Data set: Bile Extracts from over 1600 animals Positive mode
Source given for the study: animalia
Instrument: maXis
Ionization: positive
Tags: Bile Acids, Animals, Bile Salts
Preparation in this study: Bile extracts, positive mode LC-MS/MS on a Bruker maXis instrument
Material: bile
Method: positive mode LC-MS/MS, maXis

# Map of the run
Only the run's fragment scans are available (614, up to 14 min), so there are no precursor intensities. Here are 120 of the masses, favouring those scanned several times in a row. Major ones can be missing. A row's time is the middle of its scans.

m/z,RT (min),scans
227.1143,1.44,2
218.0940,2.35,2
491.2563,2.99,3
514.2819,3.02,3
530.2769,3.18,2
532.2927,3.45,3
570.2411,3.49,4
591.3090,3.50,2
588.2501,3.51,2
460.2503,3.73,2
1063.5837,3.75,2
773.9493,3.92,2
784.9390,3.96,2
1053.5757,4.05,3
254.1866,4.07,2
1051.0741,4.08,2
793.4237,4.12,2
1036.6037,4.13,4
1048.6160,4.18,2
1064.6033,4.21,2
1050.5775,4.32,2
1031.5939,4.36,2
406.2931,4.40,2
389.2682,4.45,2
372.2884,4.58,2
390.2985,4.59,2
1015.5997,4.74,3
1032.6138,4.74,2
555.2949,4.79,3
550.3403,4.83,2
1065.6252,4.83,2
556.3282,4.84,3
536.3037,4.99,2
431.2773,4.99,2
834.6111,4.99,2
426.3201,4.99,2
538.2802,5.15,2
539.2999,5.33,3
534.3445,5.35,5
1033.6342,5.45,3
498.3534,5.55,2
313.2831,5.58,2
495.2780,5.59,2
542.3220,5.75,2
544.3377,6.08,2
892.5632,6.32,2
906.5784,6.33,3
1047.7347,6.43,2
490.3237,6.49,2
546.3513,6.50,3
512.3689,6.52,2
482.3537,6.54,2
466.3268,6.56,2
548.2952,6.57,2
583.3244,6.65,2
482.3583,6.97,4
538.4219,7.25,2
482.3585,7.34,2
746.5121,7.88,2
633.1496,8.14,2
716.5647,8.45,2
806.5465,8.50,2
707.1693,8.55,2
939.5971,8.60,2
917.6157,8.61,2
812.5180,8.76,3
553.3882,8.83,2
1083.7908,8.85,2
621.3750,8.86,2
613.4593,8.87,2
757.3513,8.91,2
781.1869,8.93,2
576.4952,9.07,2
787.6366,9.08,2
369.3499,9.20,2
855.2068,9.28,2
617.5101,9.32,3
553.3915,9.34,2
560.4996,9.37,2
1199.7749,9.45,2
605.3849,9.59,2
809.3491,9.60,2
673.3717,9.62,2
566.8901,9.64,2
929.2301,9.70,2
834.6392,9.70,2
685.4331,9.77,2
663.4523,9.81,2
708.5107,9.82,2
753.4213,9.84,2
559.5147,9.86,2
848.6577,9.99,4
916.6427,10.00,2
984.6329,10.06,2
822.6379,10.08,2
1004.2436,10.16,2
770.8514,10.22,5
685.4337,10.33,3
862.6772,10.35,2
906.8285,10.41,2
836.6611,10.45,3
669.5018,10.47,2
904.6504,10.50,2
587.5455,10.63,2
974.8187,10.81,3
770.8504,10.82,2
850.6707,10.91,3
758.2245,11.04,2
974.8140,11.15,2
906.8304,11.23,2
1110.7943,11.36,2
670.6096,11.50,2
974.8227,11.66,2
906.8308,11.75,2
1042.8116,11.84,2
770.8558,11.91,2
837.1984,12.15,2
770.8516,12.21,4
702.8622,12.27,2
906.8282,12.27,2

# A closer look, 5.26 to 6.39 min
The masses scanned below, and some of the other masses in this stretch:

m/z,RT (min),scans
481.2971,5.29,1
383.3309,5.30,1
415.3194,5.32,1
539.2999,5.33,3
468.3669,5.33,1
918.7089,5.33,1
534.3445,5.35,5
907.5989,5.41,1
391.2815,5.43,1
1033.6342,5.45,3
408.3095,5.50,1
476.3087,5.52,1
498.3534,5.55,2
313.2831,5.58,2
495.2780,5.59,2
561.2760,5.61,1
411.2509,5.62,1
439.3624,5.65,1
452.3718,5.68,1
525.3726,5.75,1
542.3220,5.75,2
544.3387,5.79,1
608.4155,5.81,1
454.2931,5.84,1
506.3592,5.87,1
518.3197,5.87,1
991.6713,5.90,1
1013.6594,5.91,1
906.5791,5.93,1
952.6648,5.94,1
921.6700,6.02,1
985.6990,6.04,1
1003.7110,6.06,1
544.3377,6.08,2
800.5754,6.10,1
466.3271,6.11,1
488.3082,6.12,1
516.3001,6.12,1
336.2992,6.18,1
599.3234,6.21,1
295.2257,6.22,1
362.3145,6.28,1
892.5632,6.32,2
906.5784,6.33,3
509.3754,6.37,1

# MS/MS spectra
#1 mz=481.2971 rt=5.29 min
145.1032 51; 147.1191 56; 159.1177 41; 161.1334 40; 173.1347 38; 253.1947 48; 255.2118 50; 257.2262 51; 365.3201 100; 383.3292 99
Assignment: Assigned ions: 383.3292 C27H43O+, 257.2262 C19H29+, 255.2118 C19H27+. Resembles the [M+H-2H2O]+ spectrum of a known compound (CC(CCC(CCO)OS(=O)(=O)O)C1CCC2C3C(O)CC4CC(O)CCC4(C)C3CC(O)C12C, m/z 483.2775); the precursor differs by +CH2 -O. That gives C27H45O5S+. The formula is firmer than the structure.

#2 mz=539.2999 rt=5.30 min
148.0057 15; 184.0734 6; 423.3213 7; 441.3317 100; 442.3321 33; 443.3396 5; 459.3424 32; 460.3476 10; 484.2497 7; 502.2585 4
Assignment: Assigned ions: 459.3424 C27H48NaO4+, 441.3317 C27H46NaO3+. Ion C27H48NaO7S+, likely [M+Na]+ of C27H48O7S; structure open. (p = 0.95) Class: Steroids and steroid derivatives.

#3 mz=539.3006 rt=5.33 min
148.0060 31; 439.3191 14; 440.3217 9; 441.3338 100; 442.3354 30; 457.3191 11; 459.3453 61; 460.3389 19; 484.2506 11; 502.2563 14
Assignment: Ion C27H48NaO7S+, likely [M+Na]+ of C27H48O7S; structure open. (p = 0.88) Class: Steroids and steroid derivatives.

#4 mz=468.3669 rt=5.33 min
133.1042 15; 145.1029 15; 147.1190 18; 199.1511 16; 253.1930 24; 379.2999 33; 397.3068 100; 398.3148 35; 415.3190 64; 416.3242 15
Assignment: Ion C27H50NO5+, likely [M+NH4]+ of C27H46O5; structure open. (p = 0.91). Class: Steroids and steroid derivatives.
Possible structures for C27H46O5 [M+NH4]+ (probability):
CC(CCC(=O)C(C)(C)O)C1CCC2C3C(O)CC4CC(O)CCC4(C)C3CC(O)C12C 38%
Anhydroscymnol, CC(CCC1OCC1CO)C1CCC2C3C(O)CC4CC(O)CCC4(C)C3CC(O)C12C 10%
5-Cholestene-3beta,7alpha,12alpha,25,26-pentol, CC(CCCC(C)(O)CO)C1CCC2C3C(O)C=C4CC(O)CCC4(C)C3CC(O)C12C 4%
3alpha,7alpha,12alpha,24-tetrahydroxy-5beta-cholestan-26-al, CC(C=O)C(O)CCC(C)C1CCC2C3C(O)CC4CC(O)CCC4(C)C3CC(O)C12C 4%
not listed 44%

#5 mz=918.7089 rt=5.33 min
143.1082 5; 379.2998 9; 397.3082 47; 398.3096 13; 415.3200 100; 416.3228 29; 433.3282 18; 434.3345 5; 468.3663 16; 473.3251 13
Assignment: Ion C54H96NO10+, likely [2M+NH4]+ of C27H46O5; structure open. (p = 0.79) Class: Steroids and steroid derivatives. This ion alone may not settle the call.

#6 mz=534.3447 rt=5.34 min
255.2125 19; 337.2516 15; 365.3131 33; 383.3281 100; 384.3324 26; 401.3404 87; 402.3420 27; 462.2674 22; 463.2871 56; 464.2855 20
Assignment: Appears at about the same time as scan 2, and the two masses fit one molecule, C27H48O7S, as [M+Na]+ there and [M+NH4]+ here. So this ion is probably C27H52NO7S+.

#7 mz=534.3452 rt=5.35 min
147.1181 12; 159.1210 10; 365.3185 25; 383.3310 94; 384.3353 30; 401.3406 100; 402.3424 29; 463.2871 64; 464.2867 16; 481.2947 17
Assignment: Elutes with scan 2, and together they fit one molecule, C27H48O7S, as [M+Na]+ there and [M+NH4]+ here. The ion is then C27H52NO7S+.

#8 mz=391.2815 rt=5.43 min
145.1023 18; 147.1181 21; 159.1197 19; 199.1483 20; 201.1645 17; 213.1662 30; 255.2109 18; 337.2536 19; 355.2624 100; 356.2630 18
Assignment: C24H40O5, seen as [M+H-H2O]+. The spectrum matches cholic acid, CC(CCC(=O)O)C1CCC2C3C(O)CC4CC(O)CCC4(C)C3CC(O)C12C (MSI level 2). The isomer Cygnocholic acid (CC(CCC(=O)O)C1CC(O)C2C3C(O)CC4CC(O)CCC4(C)C3CCC12C) fits about as well. Compound class: Lipids and lipid-like molecules > Steroids and steroid derivatives.

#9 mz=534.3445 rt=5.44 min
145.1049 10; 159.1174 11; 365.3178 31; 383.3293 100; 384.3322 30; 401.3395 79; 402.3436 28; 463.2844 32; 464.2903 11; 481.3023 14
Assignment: Comes out with scan 2, and together they fit one molecule, C27H48O7S, as [M+Na]+ there and [M+NH4]+ here. That would make the ion C27H52NO7S+.

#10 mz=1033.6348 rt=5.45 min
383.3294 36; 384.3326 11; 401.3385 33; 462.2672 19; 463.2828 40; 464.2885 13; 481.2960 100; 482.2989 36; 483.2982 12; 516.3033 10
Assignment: Ion C54H97O14S2+, likely [2M+H]+ of C27H48O7S; structure open. (p = 0.81) Class: Steroids and steroid derivatives. This ion alone may not settle the call.

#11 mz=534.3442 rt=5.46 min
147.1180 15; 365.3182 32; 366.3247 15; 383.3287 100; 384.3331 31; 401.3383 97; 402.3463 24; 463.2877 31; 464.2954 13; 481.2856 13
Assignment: Elutes with scan 2, and together they fit one molecule, C27H48O7S, as [M+Na]+ there and [M+NH4]+ here. So this ion is probably C27H52NO7S+.

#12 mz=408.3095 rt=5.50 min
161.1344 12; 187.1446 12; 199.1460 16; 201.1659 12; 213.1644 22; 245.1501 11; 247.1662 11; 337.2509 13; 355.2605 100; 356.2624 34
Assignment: Ion formula C24H42NO4+; adduct and structure open. (p = 0.98) Class: Steroids and steroid derivatives.

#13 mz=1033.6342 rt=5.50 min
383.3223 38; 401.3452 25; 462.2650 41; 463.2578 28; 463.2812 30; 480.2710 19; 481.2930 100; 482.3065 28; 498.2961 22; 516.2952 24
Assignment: Tentative composition C54H97O14S2+. This scan alone may not settle the call. (p = 0.81)

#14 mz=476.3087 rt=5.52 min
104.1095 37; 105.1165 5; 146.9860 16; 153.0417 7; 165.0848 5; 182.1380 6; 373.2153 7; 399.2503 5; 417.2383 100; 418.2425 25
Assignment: A weak lead: LPC O-14:0, C22H48NO6P, [M+Na]+. (p = 0.53)

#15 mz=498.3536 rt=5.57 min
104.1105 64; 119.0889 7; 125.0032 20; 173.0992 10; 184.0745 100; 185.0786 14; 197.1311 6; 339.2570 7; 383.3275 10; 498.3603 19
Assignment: Ion formula C24H53NO7P+; adduct and structure open. (p = 0.94). Class: Glycerophospholipids.
Possible structures for C24H52NO7P [M+H]+ (probability):
CCCCCCCCOCC(COP(=O)([O-])OCC[N+](C)(C)C)OCCCCCCCCO (in silico) 6%
1-O-(1-hydroxyhexadecyl)-glycero-3-phosphocholine, CCCCCCCCCCCCCCCC(O)OCC(O)COP(=O)([O-])OCC[N+](C)(C)C 5%
CCCCCCCCCCCCCCCCOOCC(O)COP(=O)([O-])OCC[N+](C)(C)C 4%
not listed 85%

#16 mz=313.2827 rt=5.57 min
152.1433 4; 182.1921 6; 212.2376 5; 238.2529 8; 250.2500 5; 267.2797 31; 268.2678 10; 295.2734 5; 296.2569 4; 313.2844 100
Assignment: Tentative composition C18H37N2O2+. (p = 0.55)

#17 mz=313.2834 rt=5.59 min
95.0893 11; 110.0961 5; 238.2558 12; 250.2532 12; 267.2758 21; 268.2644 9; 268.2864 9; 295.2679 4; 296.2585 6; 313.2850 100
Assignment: Assigned ions: 268.2644 C17H34NO+, 250.2532 C17H32N+, 238.2558 C16H32N+. Tentative composition C18H37N2O2+.

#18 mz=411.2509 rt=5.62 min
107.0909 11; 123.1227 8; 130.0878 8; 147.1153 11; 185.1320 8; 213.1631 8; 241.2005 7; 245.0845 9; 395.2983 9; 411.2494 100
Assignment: Tentative composition C24H36NaO4+. This ion alone may not settle the call.

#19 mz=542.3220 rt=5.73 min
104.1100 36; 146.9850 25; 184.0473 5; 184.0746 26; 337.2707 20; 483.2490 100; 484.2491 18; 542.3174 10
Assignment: Ion C26H50NNaO7P+, likely [M+Na]+ of C26H50NO7P; structure open. (p = 0.96) Class: Glycerophospholipids.

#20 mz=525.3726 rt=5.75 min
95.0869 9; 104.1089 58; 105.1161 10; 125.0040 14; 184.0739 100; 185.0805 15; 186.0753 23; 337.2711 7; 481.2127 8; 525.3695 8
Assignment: Low-mass fragments fit 104.1089 C5H14NO+, 95.0869 C7H11+. Possible markers: 104.1089 (choline).

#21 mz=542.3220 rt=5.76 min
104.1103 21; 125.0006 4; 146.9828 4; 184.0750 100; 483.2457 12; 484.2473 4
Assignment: Assigned ions: 483.2457 C23H41NaO7P+, 146.9828 C2H5NaO4P+. Ion formula C26H50NNaO7P+; adduct and structure open. (p = 0.97) Class: Glycerophospholipids.

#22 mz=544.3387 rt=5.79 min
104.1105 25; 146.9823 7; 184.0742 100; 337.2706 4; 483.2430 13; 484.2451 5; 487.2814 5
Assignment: Likely the lipid LPC 20:4 (C28H50NO7P, [M+H]+). (p = 0.70)

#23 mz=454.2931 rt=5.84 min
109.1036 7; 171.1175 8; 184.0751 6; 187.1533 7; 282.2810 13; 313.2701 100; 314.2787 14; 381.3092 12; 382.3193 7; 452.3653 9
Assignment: Assigned product ions: 282.2810 C18H36NO+, 171.1175 C13H15+. Ion formula C21H45NO7P+; adduct and structure open.

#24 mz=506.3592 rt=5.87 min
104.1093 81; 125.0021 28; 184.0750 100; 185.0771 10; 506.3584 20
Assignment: Lipid LPC O-18:2 (C26H52NO6P, [M+H]+); chains and positions are not fixed. (p = 0.93)

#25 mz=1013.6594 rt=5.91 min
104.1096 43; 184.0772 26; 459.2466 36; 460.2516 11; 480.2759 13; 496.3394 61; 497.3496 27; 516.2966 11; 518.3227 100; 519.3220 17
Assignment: Tentative composition C48H100N2NaO14P2+. (p = 0.74)

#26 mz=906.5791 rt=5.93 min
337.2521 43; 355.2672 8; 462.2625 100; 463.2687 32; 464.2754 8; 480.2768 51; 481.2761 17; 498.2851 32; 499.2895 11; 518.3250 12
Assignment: Ion C50H84NO11S+, likely [M+H]+ of C50H83NO11S; structure open. This scan alone may not settle the call. (p = 0.71).
Possible structures for C50H83NO11S [M+H]+ (probability):
CC(CCC(=O)OC1CCC2(C)C(C1)CC(O)C1C2CC(O)C2(C)C(C(C)CCC(=O)NCCS(=O)(=O)O)CCC12)C1CCC2C3C(O)CC4CC(O)CCC4(C)C3CC(O)C12C 41%
CC(CCC(=O)NCCS(=O)(=O)OC1CCC2(C)C(C1)CC(O)C1C2CC(O)C2(C)C(C(C)CCC(=O)O)CCC12)C1CCC2C3C(O)CC4CC(O)CCC4(C)C3CC(O)C12C 8%
not listed 51%

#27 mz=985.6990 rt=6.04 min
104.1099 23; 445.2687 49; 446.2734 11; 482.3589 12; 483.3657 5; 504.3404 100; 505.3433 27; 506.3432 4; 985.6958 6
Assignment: Tentative composition C48H104N2NaO12P2+. (p = 0.84) Class: Glycerophospholipids.

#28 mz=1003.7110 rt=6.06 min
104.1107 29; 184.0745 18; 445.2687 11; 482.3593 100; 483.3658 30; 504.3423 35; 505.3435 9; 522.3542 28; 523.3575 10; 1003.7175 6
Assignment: Tentative composition C48H106N2NaO13P2+. This ion alone may not settle the call. (p = 0.51)

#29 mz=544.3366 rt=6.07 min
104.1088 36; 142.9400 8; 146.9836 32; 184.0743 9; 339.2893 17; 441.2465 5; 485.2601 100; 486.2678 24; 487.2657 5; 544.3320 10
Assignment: Ion C26H52NNaO7P+, likely [M+Na]+ of C26H52NO7P; structure open. (p = 0.95) Class: Glycerophospholipids.

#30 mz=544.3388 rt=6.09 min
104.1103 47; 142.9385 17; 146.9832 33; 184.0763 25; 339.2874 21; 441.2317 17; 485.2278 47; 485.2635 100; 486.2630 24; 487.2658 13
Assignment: A weak lead: LPC 20:4, C28H50NO7P, [M+H]+. (p = 0.59)

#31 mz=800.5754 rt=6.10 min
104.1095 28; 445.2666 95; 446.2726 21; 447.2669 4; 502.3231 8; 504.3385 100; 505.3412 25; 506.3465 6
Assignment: Tentative composition C44H83NO9P+.

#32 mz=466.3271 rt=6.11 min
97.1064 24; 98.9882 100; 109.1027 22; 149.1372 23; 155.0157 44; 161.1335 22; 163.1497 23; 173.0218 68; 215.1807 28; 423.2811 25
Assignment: A weak lead: LPE O-18:1, C23H48NO6P, [M+H]+. This scan alone may not settle the call. (p = 0.57)

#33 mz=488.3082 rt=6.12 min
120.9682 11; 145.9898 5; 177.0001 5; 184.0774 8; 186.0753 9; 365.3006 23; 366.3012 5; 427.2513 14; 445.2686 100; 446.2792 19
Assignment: Comes out with scan 32, and the two masses fit one molecule, C23H48NO6P, as [M+H]+ there and [M+Na]+ here. The ion is then C23H48NNaO6P+.

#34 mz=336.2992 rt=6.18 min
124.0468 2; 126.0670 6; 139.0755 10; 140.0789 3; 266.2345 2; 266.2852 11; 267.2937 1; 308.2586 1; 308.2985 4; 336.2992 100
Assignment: Ion C20H38N3O+, likely [M+H]+ of C20H37N3O; structure open. (p = 0.71)

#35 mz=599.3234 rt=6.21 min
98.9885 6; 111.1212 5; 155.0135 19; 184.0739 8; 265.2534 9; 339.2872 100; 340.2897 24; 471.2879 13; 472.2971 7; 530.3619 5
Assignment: Ion C27H52O12P+, likely [M+H]+ of C27H51O12P; structure open. This scan alone may not settle the call. (p = 0.76)

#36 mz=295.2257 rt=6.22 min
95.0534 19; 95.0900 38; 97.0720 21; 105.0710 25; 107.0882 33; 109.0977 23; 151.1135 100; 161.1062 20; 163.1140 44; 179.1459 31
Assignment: Tentative composition C18H31O3+. Much of the strong signal is not assigned to this ion.

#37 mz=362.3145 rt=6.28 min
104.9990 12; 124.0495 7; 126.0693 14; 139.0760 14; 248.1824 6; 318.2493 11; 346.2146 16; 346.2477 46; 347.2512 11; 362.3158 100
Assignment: Tentative composition C20H41N3NaO+. This ion alone may not settle the call. Much of the strong signal is not assigned to this ion.

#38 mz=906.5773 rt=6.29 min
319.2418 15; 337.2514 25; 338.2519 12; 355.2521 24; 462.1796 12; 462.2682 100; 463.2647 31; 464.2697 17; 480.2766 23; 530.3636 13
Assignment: Tentatively CC(CCC(=O)OC1CCC2(C)C(C1)CC(O)C1C2CC(O)C2(C)C(C(C)CCC(=O)NCCS(=O)(=O)O)CCC12)C1CCC2C3C(O)CC4CC(O)CCC4(C)C3CC(O)C12C (C50H83NO11S, [M+H]+). (p = 0.62). Class: Steroids and steroid derivatives. This scan alone may not settle the call.
Possible structures for C50H83NO11S [M+H]+ (probability):
CC(CCC(=O)OC1CCC2(C)C(C1)CC(O)C1C2CC(O)C2(C)C(C(C)CCC(=O)NCCS(=O)(=O)O)CCC12)C1CCC2C3C(O)CC4CC(O)CCC4(C)C3CC(O)C12C 62%
CC(CCC(=O)NCCS(=O)(=O)OC1CCC2(C)C(C1)CC(O)C1C2CC(O)C2(C)C(C(C)CCC(=O)O)CCC12)C1CCC2C3C(O)CC4CC(O)CCC4(C)C3CC(O)C12C 10%
not listed 28%

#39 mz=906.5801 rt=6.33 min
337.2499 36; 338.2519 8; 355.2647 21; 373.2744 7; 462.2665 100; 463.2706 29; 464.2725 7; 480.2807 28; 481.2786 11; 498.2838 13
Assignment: Tentatively CC(CCC(=O)OC1CCC2(C)C(C1)CC(O)C1C2CC(O)C2(C)C(C(C)CCC(=O)NCCS(=O)(=O)O)CCC12)C1CCC2C3C(O)CC4CC(O)CCC4(C)C3CC(O)C12C (C50H83NO11S, [M+H]+). (p = 0.66). Class: Steroids and steroid derivatives.
Possible structures for C50H83NO11S [M+H]+ (probability):
CC(CCC(=O)OC1CCC2(C)C(C1)CC(O)C1C2CC(O)C2(C)C(C(C)CCC(=O)NCCS(=O)(=O)O)CCC12)C1CCC2C3C(O)CC4CC(O)CCC4(C)C3CC(O)C12C 66%
CC(CCC(=O)NCCS(=O)(=O)OC1CCC2(C)C(C1)CC(O)C1C2CC(O)C2(C)C(C(C)CCC(=O)O)CCC12)C1CCC2C3C(O)CC4CC(O)CCC4(C)C3CC(O)C12C 12%
not listed 22%

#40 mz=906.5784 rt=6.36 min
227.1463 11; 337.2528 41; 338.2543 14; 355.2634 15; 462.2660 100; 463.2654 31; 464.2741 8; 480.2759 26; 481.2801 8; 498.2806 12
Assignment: Fragment formulas: 355.2634 C24H35O2+, 337.2528 C24H33O+. Tentatively CC(CCC(=O)OC1CCC2(C)C(C1)CC(O)C1C2CC(O)C2(C)C(C(C)CCC(=O)NCCS(=O)(=O)O)CCC12)C1CCC2C3C(O)CC4CC(O)CCC4(C)C3CC(O)C12C (C50H83NO11S, [M+H]+). (p = 0.66). Class: Steroids and steroid derivatives.
Possible structures for C50H83NO11S [M+H]+ (probability):
CC(CCC(=O)OC1CCC2(C)C(C1)CC(O)C1C2CC(O)C2(C)C(C(C)CCC(=O)NCCS(=O)(=O)O)CCC12)C1CCC2C3C(O)CC4CC(O)CCC4(C)C3CC(O)C12C 66%
CC(CCC(=O)NCCS(=O)(=O)OC1CCC2(C)C(C1)CC(O)C1C2CC(O)C2(C)C(C(C)CCC(=O)O)CCC12)C1CCC2C3C(O)CC4CC(O)CCC4(C)C3CC(O)C12C 12%
not listed 22%

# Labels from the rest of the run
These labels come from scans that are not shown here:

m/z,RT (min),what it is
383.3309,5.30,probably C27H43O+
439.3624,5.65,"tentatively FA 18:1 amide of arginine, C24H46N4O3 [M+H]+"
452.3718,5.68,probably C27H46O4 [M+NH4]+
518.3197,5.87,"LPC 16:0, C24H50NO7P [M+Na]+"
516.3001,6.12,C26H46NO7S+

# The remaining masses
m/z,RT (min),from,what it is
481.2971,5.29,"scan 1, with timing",probably [M+H-2H2O]+ of the molecule that gives 534.3445 (C27H48O7S)
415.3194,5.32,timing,probably [M+H-2H2O]+ of the molecule that gives 468.3669 (C27H46O5)
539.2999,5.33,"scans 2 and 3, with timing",probably [M+Na]+ of the molecule that gives 534.3445 (C27H48O7S)
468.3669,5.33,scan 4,probably C27H46O5 [M+NH4]+
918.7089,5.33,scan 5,probably C27H46O5 [2M+NH4]+
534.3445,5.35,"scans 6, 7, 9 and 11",probably C27H48O7S [M+NH4]+
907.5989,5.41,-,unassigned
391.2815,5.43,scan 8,"putatively cholic acid or an isomer, C24H40O5 [M+H-H2O]+"
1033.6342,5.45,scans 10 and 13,probably C27H48O7S [2M+H]+
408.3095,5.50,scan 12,C24H42NO4+
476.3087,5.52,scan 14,"tentatively LPC O-14:0, C22H48NO6P [M+Na]+"
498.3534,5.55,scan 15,C24H53NO7P+
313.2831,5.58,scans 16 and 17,tentatively C18H37N2O2+
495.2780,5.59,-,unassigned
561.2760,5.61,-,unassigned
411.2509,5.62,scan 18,tentatively C24H36NaO4+
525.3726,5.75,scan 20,unassigned
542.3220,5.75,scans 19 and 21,probably C26H50NO7P [M+Na]+
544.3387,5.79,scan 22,"likely LPC 20:4, C28H50NO7P [M+H]+"
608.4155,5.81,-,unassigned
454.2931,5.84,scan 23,probably C21H45NO7P+
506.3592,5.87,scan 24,"LPC O-18:2, C26H52NO6P [M+H]+"
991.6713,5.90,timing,probably [2M+H]+ of the molecule that gives 518.3197 (LPC 16:0)
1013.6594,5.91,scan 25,tentatively C48H100N2NaO14P2+
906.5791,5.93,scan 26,probably C50H83NO11S [M+H]+
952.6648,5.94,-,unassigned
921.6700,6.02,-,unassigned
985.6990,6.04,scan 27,tentatively C48H104N2NaO12P2+
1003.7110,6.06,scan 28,tentatively C48H106N2NaO13P2+
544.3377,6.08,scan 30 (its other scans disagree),"tentatively LPC 20:4, C28H50NO7P [M+H]+"
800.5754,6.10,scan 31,tentatively C44H83NO9P+
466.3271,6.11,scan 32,"tentatively LPE O-18:1, C23H48NO6P [M+H]+"
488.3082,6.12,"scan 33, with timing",probably [M+Na]+ of the molecule that gives 466.3271 (tentatively LPE O-18:1)
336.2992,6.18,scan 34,probably C20H37N3O [M+H]+
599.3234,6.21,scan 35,probably C27H51O12P [M+H]+
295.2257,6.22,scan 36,tentatively C18H31O3+ (the spectrum may be mixed)
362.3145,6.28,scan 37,tentatively C20H41N3NaO+ (the spectrum may be mixed)
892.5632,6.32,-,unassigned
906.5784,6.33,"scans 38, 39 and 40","tentatively CC(CCC(=O)OC1CCC2(C)C(C1)CC(O)C1C2CC(O)C2(C)C(C(C)CCC(=O)NCCS(=O)(=O)O)CCC12)C1CCC2C3C(O)CC4CC(O)CCC4(C)C3CC(O)C12C, C50H83NO11S [M+H]+"
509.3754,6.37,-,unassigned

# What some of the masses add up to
- At 5.33 min, 2 masses probably come from one molecule, C27H46O5: 468.3669 [M+NH4]+ and 415.3194 [M+H-2H2O]+.
- At 5.35 min, 3 masses probably come from one molecule, C27H48O7S: 534.3445 [M+NH4]+, 539.2999 [M+Na]+ and 481.2971 [M+H-2H2O]+.
- At 5.87 min, 2 masses probably come from one molecule, LPC 16:0 (C24H50NO7P): 518.3197 [M+Na]+ and 991.6713 [2M+H]+.
- At 6.11 min, 2 masses probably come from one molecule, tentatively LPE O-18:1 (C23H48NO6P): 466.3271 [M+H]+ and 488.3082 [M+Na]+.